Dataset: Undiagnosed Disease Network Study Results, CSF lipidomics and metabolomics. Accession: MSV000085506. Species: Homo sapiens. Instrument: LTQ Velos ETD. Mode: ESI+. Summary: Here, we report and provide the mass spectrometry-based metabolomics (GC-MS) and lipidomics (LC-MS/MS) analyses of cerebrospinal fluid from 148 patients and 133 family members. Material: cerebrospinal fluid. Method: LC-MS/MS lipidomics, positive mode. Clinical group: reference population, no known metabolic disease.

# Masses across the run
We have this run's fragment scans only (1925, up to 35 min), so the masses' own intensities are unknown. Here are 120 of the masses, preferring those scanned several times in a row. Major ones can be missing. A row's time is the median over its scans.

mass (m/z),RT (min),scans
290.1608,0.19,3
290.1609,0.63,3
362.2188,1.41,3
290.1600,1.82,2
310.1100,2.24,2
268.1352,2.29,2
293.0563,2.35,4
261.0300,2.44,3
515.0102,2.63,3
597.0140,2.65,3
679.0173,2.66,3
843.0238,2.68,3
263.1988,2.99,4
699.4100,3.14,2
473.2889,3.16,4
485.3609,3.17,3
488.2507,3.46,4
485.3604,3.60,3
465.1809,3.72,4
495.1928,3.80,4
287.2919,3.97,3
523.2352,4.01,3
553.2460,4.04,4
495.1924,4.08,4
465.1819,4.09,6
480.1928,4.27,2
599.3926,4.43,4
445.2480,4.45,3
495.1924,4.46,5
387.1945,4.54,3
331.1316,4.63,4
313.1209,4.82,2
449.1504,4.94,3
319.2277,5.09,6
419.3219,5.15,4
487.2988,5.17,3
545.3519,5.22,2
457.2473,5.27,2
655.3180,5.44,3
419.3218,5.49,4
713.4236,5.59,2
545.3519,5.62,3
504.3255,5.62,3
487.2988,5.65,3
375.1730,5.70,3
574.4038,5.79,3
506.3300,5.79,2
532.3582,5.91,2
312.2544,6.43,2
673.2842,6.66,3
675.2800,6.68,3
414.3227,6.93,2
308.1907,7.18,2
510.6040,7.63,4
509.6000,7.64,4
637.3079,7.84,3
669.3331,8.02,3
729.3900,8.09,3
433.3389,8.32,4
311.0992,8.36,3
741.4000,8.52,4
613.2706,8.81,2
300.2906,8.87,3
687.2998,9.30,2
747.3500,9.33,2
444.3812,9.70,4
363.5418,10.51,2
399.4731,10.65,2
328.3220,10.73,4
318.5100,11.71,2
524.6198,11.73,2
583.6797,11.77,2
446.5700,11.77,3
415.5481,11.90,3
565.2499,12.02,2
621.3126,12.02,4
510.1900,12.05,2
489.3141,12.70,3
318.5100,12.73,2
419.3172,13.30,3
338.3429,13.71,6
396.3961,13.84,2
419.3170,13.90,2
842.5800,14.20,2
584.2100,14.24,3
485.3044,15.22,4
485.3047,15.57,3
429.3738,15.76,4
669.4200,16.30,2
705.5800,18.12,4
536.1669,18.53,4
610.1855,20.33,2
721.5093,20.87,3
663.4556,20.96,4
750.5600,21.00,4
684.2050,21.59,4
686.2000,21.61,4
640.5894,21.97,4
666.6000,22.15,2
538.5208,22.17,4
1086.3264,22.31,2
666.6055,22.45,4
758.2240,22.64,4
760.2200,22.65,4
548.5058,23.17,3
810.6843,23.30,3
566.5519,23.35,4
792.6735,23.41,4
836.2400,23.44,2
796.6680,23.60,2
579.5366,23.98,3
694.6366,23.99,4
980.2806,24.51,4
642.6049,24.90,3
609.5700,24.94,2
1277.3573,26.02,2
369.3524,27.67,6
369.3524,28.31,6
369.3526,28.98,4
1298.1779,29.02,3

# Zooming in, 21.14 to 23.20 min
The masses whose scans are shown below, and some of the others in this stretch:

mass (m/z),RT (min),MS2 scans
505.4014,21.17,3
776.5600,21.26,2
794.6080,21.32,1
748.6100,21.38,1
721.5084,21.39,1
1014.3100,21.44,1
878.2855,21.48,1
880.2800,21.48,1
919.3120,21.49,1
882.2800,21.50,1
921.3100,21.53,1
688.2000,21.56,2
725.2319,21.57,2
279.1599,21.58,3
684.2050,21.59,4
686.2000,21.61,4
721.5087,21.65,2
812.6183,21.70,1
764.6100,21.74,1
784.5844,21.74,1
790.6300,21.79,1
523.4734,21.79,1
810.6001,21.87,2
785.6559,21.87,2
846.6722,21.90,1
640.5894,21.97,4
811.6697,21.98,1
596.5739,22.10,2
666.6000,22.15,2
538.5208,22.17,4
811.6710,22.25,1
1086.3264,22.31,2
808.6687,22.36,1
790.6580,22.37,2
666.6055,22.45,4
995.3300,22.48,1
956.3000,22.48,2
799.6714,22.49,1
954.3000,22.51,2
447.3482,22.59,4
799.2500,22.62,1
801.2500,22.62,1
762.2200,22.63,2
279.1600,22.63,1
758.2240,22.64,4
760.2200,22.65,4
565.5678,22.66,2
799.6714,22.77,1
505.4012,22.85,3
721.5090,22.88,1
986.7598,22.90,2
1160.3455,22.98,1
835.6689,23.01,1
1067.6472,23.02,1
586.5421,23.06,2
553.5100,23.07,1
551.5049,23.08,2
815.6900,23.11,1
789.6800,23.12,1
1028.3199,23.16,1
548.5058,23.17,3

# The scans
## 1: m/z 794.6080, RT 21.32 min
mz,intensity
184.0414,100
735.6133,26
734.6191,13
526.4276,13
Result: Best ion formula, uncertain: C46H85NO7P+. Some main peaks are unassigned, so the spectrum may be mixed.

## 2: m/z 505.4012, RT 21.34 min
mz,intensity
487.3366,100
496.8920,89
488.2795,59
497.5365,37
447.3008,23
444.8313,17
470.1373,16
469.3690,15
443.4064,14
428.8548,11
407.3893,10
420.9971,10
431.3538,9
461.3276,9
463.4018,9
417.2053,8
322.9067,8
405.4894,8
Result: Best ion formula, uncertain: C30H53N2O4+. This scan alone may not settle the call.

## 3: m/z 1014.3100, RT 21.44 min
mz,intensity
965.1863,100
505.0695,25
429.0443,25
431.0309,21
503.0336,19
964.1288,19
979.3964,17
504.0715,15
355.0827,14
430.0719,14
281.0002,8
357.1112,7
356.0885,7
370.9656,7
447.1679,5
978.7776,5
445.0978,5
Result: Likely siloxane background ion. This scan alone may not settle the call. (p = 0.93)

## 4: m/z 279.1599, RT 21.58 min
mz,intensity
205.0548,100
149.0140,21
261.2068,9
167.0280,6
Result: Composition C16H23O4+; not identified further. This scan alone may not settle the call. Some main peaks are unassigned, so the spectrum may be mixed.

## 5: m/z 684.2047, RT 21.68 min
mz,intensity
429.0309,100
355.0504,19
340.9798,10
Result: Likely siloxane background ion. This scan alone may not settle the call. (p = 0.93)

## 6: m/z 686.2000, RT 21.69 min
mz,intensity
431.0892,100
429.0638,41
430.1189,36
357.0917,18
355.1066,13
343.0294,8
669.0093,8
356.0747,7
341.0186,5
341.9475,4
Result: Likely siloxane background ion. This scan alone may not settle the call. (p = 0.93)

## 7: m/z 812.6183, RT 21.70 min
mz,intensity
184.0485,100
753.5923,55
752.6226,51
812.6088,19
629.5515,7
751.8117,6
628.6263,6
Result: Best ion formula, uncertain: C46H87NO8P+.

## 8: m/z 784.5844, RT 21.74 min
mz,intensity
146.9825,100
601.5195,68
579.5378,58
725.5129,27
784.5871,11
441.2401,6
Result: Best ion formula, uncertain: C42H84NNaO8P+. (p = 0.63).
Peak assignments:
- 784.5871 C42H84NNaO8P+ precursor
- 725.5129 C39H75NaO8P+ (C3H9N lost)
- 441.2401 C21H39NaO6P+
- 146.9825 C2H5NaO4P+

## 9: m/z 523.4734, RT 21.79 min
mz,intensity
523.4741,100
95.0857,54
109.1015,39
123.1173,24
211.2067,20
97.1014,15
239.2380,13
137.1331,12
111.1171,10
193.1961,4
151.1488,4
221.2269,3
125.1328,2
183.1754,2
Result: Best ion formula, uncertain: C33H63O4+.
Peak assignments:
- 523.4741 C33H63O4+ precursor
- 239.2380 C16H31O+
- 221.2269 C16H29+
- 211.2067 C14H27O+
- 193.1961 C14H25+
- 183.1754 C12H23O+
- 151.1488 C11H19+
- 137.1331 C10H17+
- 125.1328 C9H17+
- 123.1173 C9H15+
- 111.1171 C8H15+
- 109.1015 C8H13+
- 97.1014 C7H13+
- 95.0857 C7H11+

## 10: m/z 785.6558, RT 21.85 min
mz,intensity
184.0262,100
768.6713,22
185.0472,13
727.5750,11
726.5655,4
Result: Best ion formula, uncertain: C45H90N2O6P+.

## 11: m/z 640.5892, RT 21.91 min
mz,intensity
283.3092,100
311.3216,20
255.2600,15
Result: Composition C39H78NO5+; not identified further. This scan alone may not settle the call. Some main peaks are unassigned, so the spectrum may be mixed.

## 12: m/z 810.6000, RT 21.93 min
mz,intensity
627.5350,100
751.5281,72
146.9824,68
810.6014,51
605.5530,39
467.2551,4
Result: Composition C44H86NNaO8P+; not identified further. This scan alone may not settle the call. (p = 0.92).
Peak assignments:
- 810.6014 C44H86NNaO8P+ precursor
- 751.5281 C41H77NaO8P+ (C3H9N lost)
- 467.2551 C23H41NaO6P+
- 146.9824 C2H5NaO4P+

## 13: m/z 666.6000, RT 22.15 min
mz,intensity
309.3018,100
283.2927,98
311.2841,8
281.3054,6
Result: C41H80NO5+; most likely C41H80NO5 as [M]+. No structure assigned. This scan alone may not settle the call. (p = 0.82).
Chance of each structure for C41H80NO5 [M]+:
- 16% CCCCCCCCC=CCCCCCCCC(=O)OCC[N+](C)(CCO)CCOC(=O)CCCCCCCCCCCCCCC (in silico)
- 84% none of these

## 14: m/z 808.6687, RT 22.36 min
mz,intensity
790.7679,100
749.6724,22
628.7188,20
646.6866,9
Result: Best ion formula, uncertain: C48H90NO8+. This scan alone may not settle the call. Some main peaks are unassigned, so the spectrum may be mixed.

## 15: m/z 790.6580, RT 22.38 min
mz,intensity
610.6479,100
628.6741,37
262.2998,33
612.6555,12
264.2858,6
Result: Best ion formula, uncertain: C48H88NO7+. (p = 0.53).
Peak assignments:
- 628.6741 C44H86N+ (C4H2O7 lost)
- 610.6479 C40H84NO2+ (C8H4O5 lost)

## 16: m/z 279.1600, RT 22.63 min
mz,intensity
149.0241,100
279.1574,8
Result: C16H23O4+; most likely C16H22O4 as [M+H]+. No structure assigned. (p = 0.86).
Peak assignments:
- 279.1574 C16H23O4+ precursor
- 149.0241 C8H5O3+ (C8H18O lost)
Chance of each structure for C16H22O4 [M+H]+:
- 34% Dibutyl phthalate, CCCCOC(=O)c1ccccc1C(=O)OCCCC
- 5% Diisobutyl phthalate, CC(C)COC(=O)c1ccccc1C(=O)OCC(C)C
- 5% Octyl hydrogen phthalate, CCCCCCCCOC(=O)c1ccccc1C(=O)O
- 56% none of these

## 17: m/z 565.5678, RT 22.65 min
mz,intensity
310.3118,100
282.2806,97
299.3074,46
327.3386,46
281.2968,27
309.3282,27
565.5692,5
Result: [M+H]+ of C36H72N2O2; probably N-[2-(hexadecanoylamino)ethyl]octadecanamide, CCCCCCCCCCCCCCCCCC(=O)NCCNC(=O)CCCCCCCCCCCCCCC or a near isomer. (p = 0.73).
Peak assignments:
- 565.5692 C36H73N2O2+ precursor
- 327.3386 C20H43N2O+
- 310.3118 C20H40NO+
- 309.3282 C20H41N2+
- 299.3074 C18H39N2O+
- 282.2806 C18H36NO+
- 281.2968 C18H37N2+

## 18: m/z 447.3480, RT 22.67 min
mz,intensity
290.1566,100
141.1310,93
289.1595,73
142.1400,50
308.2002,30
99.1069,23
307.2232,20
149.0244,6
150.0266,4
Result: Best ion formula, uncertain: C28H47O4+. Some main peaks are unassigned, so the spectrum may be mixed.

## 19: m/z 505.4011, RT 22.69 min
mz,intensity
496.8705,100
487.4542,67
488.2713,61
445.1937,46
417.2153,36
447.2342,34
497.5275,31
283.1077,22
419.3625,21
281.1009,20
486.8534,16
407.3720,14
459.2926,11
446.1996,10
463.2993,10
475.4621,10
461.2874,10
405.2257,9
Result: Best ion formula, uncertain: C30H53N2O4+. This scan alone may not settle the call.

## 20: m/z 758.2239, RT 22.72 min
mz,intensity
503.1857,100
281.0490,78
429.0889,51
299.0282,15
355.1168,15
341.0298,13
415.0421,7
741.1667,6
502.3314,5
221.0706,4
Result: Likely siloxane background ion. This scan alone may not settle the call. (p = 0.93)

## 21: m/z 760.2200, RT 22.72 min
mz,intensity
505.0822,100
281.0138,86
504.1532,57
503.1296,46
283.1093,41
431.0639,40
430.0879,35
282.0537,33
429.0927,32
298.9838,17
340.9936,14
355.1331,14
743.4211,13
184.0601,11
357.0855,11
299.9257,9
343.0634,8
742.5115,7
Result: Likely siloxane background ion. This scan alone may not settle the call. (p = 0.93)

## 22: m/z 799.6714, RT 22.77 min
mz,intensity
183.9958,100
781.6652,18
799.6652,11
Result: Best ion formula, uncertain: C46H92N2O6P+. This scan alone may not settle the call.

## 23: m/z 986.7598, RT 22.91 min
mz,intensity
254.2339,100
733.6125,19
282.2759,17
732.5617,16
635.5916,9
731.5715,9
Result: Best ion formula, uncertain: C59H105NO8P+. Some main peaks are unassigned, so the spectrum may be mixed.

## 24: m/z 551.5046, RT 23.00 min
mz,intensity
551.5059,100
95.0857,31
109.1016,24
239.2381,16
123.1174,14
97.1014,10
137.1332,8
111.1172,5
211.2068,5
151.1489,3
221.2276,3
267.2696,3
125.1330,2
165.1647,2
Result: Composition C35H67O4+; not identified further. (p = 1.00).
Peak assignments:
- 551.5059 C35H67O4+ precursor
- 267.2696 C18H35O+
- 239.2381 C16H31O+
- 221.2276 C16H29+
- 211.2068 C14H27O+
- 165.1647 C12H21+
- 151.1489 C11H19+
- 137.1332 C10H17+
- 125.1330 C9H17+
- 123.1174 C9H15+
- 111.1172 C8H15+
- 109.1016 C8H13+
- 97.1014 C7H13+
- 95.0857 C7H11+

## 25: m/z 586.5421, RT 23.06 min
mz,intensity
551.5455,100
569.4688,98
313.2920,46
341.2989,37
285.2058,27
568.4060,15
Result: Best ion formula, uncertain: C35H72NO5+. Some main peaks are unassigned, so the spectrum may be mixed.

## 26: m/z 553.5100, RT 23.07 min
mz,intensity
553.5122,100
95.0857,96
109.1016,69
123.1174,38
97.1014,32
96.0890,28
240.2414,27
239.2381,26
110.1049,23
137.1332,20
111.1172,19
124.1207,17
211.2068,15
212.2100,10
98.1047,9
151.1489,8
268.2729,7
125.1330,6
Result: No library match. Formula candidates: C37H65N2O+, score 0.20. By mass alone: 151.1489 C11H19+, 137.1332 C10H17+, 125.1330 C9H17+, 123.1174 C9H15+, 111.1172 C8H15+, 109.1016 C8H13+, 97.1014 C7H13+, 95.0857 C7H11+.

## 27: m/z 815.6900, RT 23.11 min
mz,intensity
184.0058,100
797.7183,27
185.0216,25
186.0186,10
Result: Best ion formula, uncertain: C47H94N2O6P+. What was isolated is the M+2 isotope of that ion.

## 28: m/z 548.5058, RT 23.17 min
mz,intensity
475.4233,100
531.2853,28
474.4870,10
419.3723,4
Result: Composition C35H66NO3+; not identified further. This scan alone may not settle the call. Some main peaks are unassigned, so the spectrum may be mixed.

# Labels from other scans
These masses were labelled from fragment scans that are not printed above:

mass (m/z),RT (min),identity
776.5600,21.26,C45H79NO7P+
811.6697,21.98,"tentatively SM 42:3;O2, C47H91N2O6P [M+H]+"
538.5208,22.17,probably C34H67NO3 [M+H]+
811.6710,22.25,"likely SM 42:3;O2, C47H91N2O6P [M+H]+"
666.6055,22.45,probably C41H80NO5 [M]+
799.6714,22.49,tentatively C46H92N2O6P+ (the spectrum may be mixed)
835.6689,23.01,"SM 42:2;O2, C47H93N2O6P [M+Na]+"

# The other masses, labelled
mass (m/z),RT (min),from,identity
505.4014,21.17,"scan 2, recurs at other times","tentatively C30H53N2O4+ (perhaps background, or a peak's tail)"
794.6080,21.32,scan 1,tentatively C46H85NO7P+ (the spectrum may be mixed)
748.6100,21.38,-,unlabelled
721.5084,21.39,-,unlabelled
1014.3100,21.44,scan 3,probably a siloxane background ion
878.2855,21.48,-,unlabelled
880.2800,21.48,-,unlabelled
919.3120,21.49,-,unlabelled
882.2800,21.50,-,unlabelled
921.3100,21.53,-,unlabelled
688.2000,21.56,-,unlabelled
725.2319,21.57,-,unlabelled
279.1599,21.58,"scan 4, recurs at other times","probably C16H23O4+ (the spectrum may be mixed) (perhaps background, or a peak's tail)"
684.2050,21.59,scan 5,probably a siloxane background ion
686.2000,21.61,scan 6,probably a siloxane background ion
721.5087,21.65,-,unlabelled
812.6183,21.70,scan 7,tentatively C46H87NO8P+
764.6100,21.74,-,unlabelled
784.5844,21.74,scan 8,tentatively C42H84NNaO8P+
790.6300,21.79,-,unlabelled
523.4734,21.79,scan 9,tentatively C33H63O4+
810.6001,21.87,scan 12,probably C44H86NNaO8P+
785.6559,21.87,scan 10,tentatively C45H90N2O6P+
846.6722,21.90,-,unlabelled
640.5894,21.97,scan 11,probably C39H78NO5+ (the spectrum may be mixed)
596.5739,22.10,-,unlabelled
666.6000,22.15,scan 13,probably C41H80NO5 [M]+
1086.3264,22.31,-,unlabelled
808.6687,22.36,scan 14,tentatively C48H90NO8+ (the spectrum may be mixed)
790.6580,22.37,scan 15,tentatively C48H88NO7+
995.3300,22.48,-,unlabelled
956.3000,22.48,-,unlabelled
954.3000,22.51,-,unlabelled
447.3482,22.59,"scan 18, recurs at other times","tentatively C28H47O4+ (the spectrum may be mixed) (perhaps background, or a peak's tail)"
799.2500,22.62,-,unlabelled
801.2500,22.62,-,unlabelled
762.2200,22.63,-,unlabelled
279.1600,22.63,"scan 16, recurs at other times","probably C16H22O4 [M+H]+ (perhaps background, or a peak's tail)"
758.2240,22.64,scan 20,probably a siloxane background ion
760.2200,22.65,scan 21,probably a siloxane background ion
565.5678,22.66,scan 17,"likely N-[2-(hexadecanoylamino)ethyl]octadecanamide or an isomer, C36H72N2O2 [M+H]+, usually a lab contaminant"
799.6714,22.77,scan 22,tentatively C46H92N2O6P+
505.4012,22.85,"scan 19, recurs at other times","tentatively C30H53N2O4+ (perhaps background, or a peak's tail)"
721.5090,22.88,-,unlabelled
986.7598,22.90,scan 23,tentatively C59H105NO8P+ (the spectrum may be mixed)
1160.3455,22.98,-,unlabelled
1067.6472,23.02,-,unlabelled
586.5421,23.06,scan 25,tentatively C35H72NO5+ (the spectrum may be mixed)
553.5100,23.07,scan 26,unlabelled
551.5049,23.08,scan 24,C35H67O4+
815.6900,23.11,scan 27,perhaps an isotope peak of C47H94N2O6P+
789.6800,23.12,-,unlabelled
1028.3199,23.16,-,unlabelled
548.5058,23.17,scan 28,probably C35H66NO3+ (the spectrum may be mixed)